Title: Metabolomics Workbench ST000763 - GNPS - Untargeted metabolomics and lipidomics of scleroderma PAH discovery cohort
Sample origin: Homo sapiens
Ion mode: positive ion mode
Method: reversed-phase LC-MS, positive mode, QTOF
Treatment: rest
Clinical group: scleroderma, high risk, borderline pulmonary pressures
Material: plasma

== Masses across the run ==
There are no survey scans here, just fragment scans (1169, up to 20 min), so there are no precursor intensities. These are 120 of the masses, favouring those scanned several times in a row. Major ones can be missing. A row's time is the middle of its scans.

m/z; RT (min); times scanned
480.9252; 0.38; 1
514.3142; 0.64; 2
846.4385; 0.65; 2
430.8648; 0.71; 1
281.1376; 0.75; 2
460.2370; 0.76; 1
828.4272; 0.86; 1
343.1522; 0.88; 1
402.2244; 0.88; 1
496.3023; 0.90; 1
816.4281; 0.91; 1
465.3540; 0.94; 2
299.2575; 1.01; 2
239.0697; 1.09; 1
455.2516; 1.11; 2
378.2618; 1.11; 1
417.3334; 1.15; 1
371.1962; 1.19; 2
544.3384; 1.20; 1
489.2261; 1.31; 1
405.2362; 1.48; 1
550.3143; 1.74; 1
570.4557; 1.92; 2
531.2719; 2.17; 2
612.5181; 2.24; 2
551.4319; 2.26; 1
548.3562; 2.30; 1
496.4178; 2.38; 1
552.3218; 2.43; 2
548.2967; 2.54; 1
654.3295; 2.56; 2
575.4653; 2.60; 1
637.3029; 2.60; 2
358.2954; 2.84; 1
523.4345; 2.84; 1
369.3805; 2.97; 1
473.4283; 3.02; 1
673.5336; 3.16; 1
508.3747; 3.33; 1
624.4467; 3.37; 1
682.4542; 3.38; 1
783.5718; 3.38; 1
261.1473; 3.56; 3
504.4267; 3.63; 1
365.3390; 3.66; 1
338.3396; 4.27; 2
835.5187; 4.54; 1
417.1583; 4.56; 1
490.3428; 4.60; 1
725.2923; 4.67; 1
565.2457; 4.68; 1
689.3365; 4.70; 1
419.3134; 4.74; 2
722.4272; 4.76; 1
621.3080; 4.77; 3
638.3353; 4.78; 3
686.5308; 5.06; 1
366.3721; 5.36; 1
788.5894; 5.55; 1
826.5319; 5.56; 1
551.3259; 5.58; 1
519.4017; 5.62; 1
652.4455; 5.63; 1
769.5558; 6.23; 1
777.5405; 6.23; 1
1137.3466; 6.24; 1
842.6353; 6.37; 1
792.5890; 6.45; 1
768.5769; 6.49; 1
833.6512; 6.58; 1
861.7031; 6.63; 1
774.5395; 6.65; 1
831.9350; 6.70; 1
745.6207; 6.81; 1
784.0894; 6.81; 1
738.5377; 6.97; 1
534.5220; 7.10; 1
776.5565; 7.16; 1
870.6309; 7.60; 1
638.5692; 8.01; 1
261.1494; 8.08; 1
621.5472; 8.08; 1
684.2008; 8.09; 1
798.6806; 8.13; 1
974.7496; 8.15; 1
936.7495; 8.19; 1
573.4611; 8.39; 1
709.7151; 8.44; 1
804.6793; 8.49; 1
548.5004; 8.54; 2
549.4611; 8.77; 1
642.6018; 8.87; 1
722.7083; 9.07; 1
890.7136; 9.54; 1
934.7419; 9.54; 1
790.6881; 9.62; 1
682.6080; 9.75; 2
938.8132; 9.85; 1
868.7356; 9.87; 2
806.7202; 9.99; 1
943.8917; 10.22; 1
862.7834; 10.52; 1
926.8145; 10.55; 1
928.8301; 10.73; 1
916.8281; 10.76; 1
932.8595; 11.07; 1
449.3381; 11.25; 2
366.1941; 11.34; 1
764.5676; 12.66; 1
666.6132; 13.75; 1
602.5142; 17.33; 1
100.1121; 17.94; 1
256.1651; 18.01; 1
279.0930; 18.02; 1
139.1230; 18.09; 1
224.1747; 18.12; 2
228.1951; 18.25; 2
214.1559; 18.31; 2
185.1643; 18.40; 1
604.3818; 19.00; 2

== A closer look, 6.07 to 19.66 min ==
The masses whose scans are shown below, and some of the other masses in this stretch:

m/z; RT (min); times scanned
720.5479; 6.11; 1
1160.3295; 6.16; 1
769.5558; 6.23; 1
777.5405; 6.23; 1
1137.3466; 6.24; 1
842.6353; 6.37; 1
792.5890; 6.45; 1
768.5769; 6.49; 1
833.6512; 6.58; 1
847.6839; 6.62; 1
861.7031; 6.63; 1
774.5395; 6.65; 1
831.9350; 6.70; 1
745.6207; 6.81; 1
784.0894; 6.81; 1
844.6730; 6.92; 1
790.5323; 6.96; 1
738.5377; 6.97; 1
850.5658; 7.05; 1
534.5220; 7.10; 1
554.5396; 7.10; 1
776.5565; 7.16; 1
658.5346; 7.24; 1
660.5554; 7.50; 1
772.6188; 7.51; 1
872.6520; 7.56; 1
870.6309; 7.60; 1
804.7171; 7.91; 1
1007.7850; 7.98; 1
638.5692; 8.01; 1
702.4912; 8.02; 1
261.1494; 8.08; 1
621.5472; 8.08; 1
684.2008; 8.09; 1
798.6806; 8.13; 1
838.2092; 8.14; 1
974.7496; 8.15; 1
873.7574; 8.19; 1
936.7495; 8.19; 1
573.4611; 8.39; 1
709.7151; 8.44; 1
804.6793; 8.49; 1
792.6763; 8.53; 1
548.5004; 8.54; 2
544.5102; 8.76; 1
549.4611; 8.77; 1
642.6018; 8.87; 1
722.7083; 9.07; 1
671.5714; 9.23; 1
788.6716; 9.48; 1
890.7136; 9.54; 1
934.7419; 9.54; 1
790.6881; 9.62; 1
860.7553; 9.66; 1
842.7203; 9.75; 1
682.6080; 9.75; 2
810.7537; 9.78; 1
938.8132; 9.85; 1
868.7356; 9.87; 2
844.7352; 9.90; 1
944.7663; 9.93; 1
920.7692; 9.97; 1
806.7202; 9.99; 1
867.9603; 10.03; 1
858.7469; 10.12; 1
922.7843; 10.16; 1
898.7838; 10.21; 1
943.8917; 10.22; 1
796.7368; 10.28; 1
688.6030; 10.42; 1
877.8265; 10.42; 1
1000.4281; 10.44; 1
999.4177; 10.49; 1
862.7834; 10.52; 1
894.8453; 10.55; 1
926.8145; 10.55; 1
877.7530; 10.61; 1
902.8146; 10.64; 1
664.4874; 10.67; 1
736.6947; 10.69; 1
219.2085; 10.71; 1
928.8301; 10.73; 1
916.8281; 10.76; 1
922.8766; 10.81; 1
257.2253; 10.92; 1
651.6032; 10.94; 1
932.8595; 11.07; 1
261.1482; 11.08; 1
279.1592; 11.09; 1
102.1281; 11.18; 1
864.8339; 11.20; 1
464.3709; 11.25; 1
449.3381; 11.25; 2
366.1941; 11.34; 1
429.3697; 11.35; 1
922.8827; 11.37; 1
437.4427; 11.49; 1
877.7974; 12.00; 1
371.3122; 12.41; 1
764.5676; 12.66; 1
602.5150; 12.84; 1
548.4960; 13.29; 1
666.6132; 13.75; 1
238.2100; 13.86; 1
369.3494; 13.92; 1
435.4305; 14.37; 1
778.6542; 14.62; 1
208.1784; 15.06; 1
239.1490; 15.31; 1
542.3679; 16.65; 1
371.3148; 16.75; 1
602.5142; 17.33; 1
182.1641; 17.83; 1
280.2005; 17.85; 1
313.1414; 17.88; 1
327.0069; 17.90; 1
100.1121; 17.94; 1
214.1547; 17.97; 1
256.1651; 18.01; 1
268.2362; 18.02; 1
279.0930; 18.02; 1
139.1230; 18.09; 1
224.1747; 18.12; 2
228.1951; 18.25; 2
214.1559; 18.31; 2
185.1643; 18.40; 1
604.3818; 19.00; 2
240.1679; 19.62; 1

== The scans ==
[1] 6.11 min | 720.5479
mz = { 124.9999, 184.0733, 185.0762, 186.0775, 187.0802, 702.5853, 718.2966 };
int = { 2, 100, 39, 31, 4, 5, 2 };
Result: Level 3: PC 31:0 | C39H78NO8P | [M+H]+.
Fragment ions: 184.0733 = C5H15NO4P+

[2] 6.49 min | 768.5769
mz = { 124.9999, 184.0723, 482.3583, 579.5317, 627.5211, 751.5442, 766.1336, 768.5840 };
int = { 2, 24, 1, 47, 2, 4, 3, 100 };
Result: Level 4: C40H83NO10P+.
Fragment ions: 184.0723 = C5H15NO4P+; 579.5317 = C37H71O4+; 751.5442 = C40H80O10P+ loss of NH3

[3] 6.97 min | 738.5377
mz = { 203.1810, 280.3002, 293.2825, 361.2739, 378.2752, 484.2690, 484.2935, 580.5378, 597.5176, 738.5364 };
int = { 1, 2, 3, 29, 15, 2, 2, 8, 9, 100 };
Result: Ion C42H77NO7P+; neutral C42H76NO7P, RDBE 6; structure open.
Fragment ions: 280.3002 = C19H38N+; 293.2825 = C20H37O+; 361.2739 = C23H37O3+; 378.2752 = C19H41NO4P+; 738.5364 = precursor

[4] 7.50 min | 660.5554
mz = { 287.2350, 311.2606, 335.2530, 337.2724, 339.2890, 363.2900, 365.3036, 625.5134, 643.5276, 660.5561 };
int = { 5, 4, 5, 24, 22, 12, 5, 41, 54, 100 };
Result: Fragments are those of a diacylglycerol. Mass fits DG 38:5, C41H70O5, as [M+NH4]+. Only the total of carbons and double bonds is known.
Fragment ions: 337.2724 = C21H37O3+; 339.2890 = C21H39O3+; 363.2900 = C23H39O3+; 365.3036 = C23H41O3+; 643.5276 = C41H71O5+ loss of NH3; 660.5561 = precursor

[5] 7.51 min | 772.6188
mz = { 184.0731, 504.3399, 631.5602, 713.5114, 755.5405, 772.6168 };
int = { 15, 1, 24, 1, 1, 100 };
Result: Lipid: PC O-36:2 (C44H86NO7P, [M+H]+). Only the total of carbons and double bonds is known.
Fragment ions: 184.0731 = C5H15NO4P+; 772.6168 = precursor

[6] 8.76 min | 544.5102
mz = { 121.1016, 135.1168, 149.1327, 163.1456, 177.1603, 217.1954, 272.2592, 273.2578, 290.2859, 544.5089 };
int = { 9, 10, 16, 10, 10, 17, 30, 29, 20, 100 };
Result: Low-mass fragments fit 149.1327 C11H17+, 135.1168 C10H15+, 121.1016 C9H13+.

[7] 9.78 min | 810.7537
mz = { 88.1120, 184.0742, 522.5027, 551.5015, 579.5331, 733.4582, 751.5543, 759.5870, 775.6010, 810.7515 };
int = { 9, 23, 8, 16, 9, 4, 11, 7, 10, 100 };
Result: The ion is best explained as C50H100NO6+.
Fragment ions: 88.1120 = C5H14N+; 551.5015 = C35H67O4+; 579.5331 = C37H71O4+; 810.7515 = precursor

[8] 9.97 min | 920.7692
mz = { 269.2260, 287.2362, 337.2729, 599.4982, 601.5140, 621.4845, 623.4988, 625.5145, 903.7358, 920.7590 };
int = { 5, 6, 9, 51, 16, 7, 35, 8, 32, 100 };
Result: The ion is C59H102NO6+.

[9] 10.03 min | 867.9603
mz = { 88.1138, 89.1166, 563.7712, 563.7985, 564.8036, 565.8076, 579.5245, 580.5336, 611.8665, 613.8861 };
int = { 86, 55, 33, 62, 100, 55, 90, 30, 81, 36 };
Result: Unassigned.

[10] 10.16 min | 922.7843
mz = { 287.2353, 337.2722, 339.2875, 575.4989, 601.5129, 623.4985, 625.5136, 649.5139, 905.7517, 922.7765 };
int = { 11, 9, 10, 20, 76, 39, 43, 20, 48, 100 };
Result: Formula only (level 4): ion C59H104NO6+; adduct uncertain.
Fragment ions: 287.2353 = C20H31O+; 337.2722 = C21H37O3+; 339.2875 = C21H39O3+; 922.7765 = precursor

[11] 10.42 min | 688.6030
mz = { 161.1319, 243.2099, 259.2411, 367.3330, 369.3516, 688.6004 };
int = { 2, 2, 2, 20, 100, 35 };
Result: Lipid: CE 20:5 (C47H74O2, [M+NH4]+).
Fragment ions: 369.3516 = C27H45+; 688.6004 = precursor

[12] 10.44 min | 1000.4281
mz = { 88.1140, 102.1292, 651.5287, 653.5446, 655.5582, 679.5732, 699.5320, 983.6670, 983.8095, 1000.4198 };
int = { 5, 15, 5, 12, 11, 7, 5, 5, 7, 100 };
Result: No annotation.

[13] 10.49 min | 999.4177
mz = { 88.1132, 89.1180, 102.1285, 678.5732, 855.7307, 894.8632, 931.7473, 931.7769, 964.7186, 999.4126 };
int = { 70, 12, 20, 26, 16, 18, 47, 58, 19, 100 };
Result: Low-mass fragments fit 102.1285 C6H16N+.

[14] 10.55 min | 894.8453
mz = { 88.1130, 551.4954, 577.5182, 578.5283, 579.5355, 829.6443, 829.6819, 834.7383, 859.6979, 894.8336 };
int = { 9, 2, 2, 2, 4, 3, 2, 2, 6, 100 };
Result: Ion formula probably C56H112NO6+.

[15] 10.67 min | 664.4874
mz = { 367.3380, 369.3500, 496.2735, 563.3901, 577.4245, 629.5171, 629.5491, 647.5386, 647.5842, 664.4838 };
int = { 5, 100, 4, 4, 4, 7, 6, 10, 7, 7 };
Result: Candidate ion formulas, none certain: C35H71NO8P+, score 0.17.

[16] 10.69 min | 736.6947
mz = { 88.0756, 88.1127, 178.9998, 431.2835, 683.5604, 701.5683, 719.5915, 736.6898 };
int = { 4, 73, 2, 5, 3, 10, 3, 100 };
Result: Candidate ion formulas, none certain: C50H90NO2+, score 0.62. Low-mass fragments fit 88.1127 C5H14N+, 88.0756 C4H10NO+.

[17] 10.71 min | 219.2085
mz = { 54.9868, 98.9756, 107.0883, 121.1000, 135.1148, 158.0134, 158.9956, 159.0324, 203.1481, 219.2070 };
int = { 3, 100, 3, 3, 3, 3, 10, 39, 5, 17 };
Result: Ion formula probably C16H27+. The call may need more than this one scan. Much of the strong signal is not assigned to this ion.

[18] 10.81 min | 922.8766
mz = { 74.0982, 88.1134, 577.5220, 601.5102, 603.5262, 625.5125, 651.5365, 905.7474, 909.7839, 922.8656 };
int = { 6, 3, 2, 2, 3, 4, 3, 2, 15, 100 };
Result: Ion formula probably C58H116NO6+.

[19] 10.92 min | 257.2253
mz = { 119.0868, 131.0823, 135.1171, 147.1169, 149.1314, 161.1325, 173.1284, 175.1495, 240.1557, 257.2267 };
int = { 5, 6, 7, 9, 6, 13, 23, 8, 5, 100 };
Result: Ion formula probably C19H29+. This scan alone may not settle the call.

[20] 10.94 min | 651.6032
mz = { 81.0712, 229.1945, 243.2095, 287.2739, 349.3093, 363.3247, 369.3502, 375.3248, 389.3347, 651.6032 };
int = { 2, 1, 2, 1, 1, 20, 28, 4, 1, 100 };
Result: A weak lead: CE 18:1, C45H78O2, [M+H]+.
Fragment ions: 243.2095 = C18H27+; 287.2739 = C21H35+; 349.3093 = C23H41O2+; 363.3247 = C24H43O2+; 369.3502 = C27H45+; 375.3248 = C25H43O2+; 651.6032 = precursor

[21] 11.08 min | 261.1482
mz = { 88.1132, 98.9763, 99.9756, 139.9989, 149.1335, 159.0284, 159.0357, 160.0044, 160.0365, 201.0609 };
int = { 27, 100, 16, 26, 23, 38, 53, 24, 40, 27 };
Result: Unassigned.

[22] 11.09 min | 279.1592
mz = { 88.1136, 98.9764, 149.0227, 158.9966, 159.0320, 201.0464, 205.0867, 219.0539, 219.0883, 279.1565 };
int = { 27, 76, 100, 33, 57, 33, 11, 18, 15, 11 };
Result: Probably not a sample metabolite as such: calcium adduct ion, CaC10H27N2O4+.

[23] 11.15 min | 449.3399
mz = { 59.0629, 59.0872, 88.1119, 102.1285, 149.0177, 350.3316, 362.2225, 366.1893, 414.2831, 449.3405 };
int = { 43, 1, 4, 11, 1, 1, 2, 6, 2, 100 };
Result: Low-mass fragments fit 102.1285 C6H16N+, 88.1119 C5H14N+.

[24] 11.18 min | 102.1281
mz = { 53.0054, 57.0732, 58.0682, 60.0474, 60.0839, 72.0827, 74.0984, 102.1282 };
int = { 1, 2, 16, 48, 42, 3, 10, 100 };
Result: Ion formula probably C6H16N+. Much of the strong signal is not assigned to this ion.

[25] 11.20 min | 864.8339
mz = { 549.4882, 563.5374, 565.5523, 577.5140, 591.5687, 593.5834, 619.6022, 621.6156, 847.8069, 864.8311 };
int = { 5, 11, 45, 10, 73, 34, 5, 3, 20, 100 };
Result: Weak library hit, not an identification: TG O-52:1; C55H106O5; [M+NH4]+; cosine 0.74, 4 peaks. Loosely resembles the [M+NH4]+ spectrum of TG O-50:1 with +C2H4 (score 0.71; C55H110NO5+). Neutral losses: NH3 to 847.8069.

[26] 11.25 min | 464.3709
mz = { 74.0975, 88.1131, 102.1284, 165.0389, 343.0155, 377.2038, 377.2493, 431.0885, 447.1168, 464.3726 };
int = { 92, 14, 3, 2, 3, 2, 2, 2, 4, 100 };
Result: Ion formula probably C28H50NO4+. This scan alone may not settle the call.

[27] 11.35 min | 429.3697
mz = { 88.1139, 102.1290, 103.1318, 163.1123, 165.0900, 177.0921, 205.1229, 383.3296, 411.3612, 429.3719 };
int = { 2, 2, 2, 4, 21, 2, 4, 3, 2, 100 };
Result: The ion is C29H49O2+. This scan alone may not settle the call.
Fragment ions: 163.1123 = C11H15O+; 165.0900 = C10H13O2+; 205.1229 = C13H17O2+; 383.3296 = C27H43O+ loss of C2H6O; 411.3612 = C29H47O+ loss of H2O; 429.3719 = precursor

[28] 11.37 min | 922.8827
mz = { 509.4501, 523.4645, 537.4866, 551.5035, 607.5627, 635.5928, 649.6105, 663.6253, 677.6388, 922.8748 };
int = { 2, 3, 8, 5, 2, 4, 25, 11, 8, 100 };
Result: Likely formula C58H112O6 ([M+NH4]+, ion C58H116NO6+). Class: Glycerolipids.
Fragment ions: 537.4866 = C34H65O4+; 551.5035 = C35H67O4+; 607.5627 = C39H75O4+; 649.6105 = C42H81O4+; 663.6253 = C43H83O4+; 922.8748 = precursor

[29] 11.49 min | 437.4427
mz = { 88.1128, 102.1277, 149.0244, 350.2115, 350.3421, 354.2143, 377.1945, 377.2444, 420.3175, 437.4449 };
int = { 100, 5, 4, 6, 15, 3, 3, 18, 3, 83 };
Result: Candidate ion formulas, none certain: C28H57N2O+, score 0.10. Low-mass fragments fit 88.1128 C5H14N+.

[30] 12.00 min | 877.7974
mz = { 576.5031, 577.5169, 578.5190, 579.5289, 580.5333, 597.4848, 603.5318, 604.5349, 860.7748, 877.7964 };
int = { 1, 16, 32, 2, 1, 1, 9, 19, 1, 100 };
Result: Ion formula probably C55H106NO6+. The selected precursor is its M+1 isotope peak.

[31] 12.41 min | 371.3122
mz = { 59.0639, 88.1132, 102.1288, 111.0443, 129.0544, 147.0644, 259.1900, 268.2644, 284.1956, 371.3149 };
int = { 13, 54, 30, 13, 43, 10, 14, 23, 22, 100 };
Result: Low-mass fragments fit 111.0443 C6H7O2+.

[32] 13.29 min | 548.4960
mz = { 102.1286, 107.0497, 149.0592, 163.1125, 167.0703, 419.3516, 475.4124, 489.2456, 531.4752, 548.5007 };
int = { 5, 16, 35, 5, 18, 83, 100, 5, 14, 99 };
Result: Low-mass fragments fit 107.0497 C7H7O+, 102.1286 C6H16N+.

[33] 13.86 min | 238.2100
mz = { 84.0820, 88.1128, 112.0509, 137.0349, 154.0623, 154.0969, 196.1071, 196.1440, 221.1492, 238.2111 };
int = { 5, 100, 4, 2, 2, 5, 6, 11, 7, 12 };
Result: No annotation.

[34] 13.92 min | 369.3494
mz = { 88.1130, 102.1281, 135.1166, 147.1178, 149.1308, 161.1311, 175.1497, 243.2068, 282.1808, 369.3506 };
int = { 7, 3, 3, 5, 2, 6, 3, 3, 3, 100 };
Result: Low-mass fragments fit 135.1166 C10H15+, 102.1281 C6H16N+, 88.1130 C5H14N+.

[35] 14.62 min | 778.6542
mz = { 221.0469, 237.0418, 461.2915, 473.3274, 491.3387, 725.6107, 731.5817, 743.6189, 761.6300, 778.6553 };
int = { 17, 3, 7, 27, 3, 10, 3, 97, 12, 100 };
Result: Neutral losses: NH3 to 761.6300, H2O + NH3 to 743.6189.

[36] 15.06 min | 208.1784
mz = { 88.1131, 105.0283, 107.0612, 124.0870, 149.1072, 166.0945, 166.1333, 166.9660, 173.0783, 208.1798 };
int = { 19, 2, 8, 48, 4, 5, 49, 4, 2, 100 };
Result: Likely formula C12H21N3 ([M+H]+, ion C12H22N3+).
Fragment ions: 107.0612 = C6H7N2+; 124.0870 = C6H10N3+ loss of C6H12; 149.1072 = C9H13N2+ loss of C3H9N; 166.1333 = C9H16N3+ loss of C3H6; 208.1798 = precursor

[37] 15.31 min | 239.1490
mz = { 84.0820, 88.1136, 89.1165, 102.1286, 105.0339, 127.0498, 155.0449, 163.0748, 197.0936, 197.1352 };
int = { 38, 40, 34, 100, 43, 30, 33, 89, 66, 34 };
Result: Low-mass fragments fit 127.0498 C5H7N2O2+, 102.1286 C6H16N+.

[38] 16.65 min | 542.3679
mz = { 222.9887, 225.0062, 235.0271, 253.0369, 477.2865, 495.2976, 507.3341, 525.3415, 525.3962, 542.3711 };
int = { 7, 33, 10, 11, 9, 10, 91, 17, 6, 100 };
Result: Neutral losses: NH3 to 525.3415, H2O + NH3 to 507.3341.

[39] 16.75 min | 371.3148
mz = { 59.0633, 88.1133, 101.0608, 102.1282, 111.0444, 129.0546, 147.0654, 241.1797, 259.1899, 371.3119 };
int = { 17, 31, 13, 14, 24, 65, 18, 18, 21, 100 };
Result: Low-mass fragments fit 111.0444 C6H7O2+, 102.1282 C6H16N+.

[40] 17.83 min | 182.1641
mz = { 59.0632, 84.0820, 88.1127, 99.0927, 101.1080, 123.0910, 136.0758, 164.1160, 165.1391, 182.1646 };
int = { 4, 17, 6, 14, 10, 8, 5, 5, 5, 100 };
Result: The ion is C10H20N3+. This scan alone may not settle the call.

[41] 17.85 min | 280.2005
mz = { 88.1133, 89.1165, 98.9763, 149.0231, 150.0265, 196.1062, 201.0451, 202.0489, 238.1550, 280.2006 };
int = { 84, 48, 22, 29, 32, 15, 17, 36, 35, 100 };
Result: Neutral losses: C3H6 to 238.1550.

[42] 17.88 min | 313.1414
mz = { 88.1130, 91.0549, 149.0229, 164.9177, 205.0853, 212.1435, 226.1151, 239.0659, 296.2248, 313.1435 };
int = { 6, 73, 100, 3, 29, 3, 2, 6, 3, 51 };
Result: Likely Benzyl butyl phthalate, CCCCOC(=O)c1ccccc1C(=O)OCc1ccccc1 or a close isomer (C19H20O4, [M+H]+). Class: Benzene and substituted derivatives.
Fragment ions: 91.0549 = C7H7+; 149.0229 = C8H5O3+; 205.0853 = C12H13O3+; 313.1435 = precursor
Chance of each structure for C19H20O4 [M+H]+: Benzyl butyl phthalate, CCCCOC(=O)c1ccccc1C(=O)OCc1ccccc1, p=0.45; something else, p=0.55

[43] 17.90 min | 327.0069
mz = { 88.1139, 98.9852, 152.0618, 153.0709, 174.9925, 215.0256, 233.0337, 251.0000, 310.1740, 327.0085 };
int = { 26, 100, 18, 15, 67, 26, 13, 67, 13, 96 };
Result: Ion formula probably C9H19Cl3O4P+. This scan alone may not settle the call.

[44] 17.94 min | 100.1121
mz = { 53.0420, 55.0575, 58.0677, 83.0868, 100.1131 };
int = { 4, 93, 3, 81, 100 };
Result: The ion is C6H14N+.

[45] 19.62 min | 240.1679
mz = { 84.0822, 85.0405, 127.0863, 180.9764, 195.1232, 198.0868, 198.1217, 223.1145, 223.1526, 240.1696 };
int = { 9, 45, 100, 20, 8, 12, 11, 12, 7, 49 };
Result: Neutral losses: C3H6 to 198.1217.

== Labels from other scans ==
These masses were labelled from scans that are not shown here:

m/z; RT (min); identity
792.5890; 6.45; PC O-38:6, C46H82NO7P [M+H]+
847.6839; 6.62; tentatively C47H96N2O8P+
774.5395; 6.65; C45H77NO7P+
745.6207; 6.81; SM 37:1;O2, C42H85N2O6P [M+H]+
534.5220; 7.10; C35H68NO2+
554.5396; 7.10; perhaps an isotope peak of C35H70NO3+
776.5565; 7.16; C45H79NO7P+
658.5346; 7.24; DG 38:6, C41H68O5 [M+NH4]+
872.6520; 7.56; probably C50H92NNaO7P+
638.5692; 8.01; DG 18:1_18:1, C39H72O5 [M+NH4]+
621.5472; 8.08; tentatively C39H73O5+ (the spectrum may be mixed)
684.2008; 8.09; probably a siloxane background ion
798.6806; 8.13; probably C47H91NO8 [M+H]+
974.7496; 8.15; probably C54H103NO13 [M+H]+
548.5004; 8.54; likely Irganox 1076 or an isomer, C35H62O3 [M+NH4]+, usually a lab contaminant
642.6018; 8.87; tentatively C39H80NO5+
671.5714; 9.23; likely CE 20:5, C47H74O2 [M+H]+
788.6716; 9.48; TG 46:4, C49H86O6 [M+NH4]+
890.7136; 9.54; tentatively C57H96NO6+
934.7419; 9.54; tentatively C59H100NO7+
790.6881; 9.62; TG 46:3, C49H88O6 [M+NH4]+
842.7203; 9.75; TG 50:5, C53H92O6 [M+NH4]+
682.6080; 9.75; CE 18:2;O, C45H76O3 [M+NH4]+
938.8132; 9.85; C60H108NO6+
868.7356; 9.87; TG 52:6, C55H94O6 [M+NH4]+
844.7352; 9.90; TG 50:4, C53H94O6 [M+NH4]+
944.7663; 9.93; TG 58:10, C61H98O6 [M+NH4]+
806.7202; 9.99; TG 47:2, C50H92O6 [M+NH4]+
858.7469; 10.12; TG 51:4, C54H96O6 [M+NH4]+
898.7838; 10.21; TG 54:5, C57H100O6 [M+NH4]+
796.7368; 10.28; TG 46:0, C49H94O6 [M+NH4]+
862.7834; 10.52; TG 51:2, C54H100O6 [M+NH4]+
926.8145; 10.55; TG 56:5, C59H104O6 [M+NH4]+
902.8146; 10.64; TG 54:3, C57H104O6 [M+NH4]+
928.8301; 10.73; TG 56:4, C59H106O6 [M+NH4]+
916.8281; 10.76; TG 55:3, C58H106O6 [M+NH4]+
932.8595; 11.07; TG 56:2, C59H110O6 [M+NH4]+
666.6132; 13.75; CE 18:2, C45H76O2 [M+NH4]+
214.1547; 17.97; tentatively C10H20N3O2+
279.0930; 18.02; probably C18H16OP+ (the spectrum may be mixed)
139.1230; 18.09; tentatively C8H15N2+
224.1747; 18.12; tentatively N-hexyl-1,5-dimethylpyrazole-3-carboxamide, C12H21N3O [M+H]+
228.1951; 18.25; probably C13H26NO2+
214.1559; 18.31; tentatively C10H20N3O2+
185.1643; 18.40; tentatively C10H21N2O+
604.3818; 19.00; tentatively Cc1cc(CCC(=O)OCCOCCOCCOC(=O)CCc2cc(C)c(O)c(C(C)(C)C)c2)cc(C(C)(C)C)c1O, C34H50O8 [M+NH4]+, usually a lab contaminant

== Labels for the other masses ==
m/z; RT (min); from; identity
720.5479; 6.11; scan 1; PC 31:0, C39H78NO8P [M+H]+
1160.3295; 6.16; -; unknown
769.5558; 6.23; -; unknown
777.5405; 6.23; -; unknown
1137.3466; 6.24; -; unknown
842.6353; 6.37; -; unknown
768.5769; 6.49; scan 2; C40H83NO10P+
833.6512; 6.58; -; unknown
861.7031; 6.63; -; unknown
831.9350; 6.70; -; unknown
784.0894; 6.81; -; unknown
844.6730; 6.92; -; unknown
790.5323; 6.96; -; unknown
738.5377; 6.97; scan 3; C42H77NO7P+
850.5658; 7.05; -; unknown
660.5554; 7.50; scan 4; DG 38:5, C41H70O5 [M+NH4]+
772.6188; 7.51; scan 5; PC O-36:2, C44H86NO7P [M+H]+
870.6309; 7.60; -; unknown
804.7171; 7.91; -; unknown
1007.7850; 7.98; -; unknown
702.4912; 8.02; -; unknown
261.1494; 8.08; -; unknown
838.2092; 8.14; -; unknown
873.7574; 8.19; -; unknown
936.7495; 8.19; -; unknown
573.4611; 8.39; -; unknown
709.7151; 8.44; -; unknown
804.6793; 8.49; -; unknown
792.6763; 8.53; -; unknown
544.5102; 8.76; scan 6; unknown
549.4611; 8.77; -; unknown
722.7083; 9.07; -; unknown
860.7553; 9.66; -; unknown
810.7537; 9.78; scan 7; C50H100NO6+
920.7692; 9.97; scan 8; probably C59H102NO6+
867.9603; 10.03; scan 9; unknown
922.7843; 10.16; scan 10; C59H104NO6+
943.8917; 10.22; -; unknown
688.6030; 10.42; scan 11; CE 20:5, C47H74O2 [M+NH4]+
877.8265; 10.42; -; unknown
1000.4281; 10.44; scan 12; unknown
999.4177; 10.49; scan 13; unknown
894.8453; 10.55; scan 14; tentatively C56H112NO6+
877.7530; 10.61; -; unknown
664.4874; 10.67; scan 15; unknown
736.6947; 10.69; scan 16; unknown
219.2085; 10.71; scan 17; tentatively C16H27+ (the spectrum may be mixed)
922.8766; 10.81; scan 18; tentatively C58H116NO6+
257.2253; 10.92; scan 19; tentatively C19H29+
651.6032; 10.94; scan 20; tentatively CE 18:1, C45H78O2 [M+H]+
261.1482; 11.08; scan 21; unknown
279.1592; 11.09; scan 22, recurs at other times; probably a calcium adduct ion (perhaps background, or a peak's tail)
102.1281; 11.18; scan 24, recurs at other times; tentatively C6H16N+ (the spectrum may be mixed) (perhaps background, or a peak's tail)
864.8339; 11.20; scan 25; unknown
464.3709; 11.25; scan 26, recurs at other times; tentatively C28H50NO4+ (perhaps background, or a peak's tail)
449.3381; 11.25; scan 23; unknown
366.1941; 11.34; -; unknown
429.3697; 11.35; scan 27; probably C29H49O2+
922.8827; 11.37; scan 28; probably C58H112O6 [M+NH4]+
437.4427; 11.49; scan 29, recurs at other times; unknown (perhaps background, or a peak's tail)
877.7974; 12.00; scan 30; perhaps an isotope peak of C55H106NO6+
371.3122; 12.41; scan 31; unknown
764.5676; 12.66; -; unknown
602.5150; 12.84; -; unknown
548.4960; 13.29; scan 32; unknown
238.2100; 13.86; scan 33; unknown
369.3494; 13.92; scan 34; unknown
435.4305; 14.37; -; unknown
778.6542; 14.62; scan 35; unknown
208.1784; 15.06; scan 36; probably C12H21N3 [M+H]+
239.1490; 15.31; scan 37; unknown
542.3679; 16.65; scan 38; unknown
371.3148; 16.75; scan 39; unknown
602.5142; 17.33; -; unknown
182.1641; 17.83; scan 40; probably C10H20N3+
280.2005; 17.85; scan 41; unknown
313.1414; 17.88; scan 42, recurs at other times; likely Benzyl butyl phthalate or an isomer, C19H20O4 [M+H]+, usually a lab contaminant (perhaps background, or a peak's tail)
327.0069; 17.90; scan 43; tentatively C9H19Cl3O4P+
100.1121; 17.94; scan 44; probably C6H14N+
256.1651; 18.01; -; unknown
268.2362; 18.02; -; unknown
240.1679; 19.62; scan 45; unknown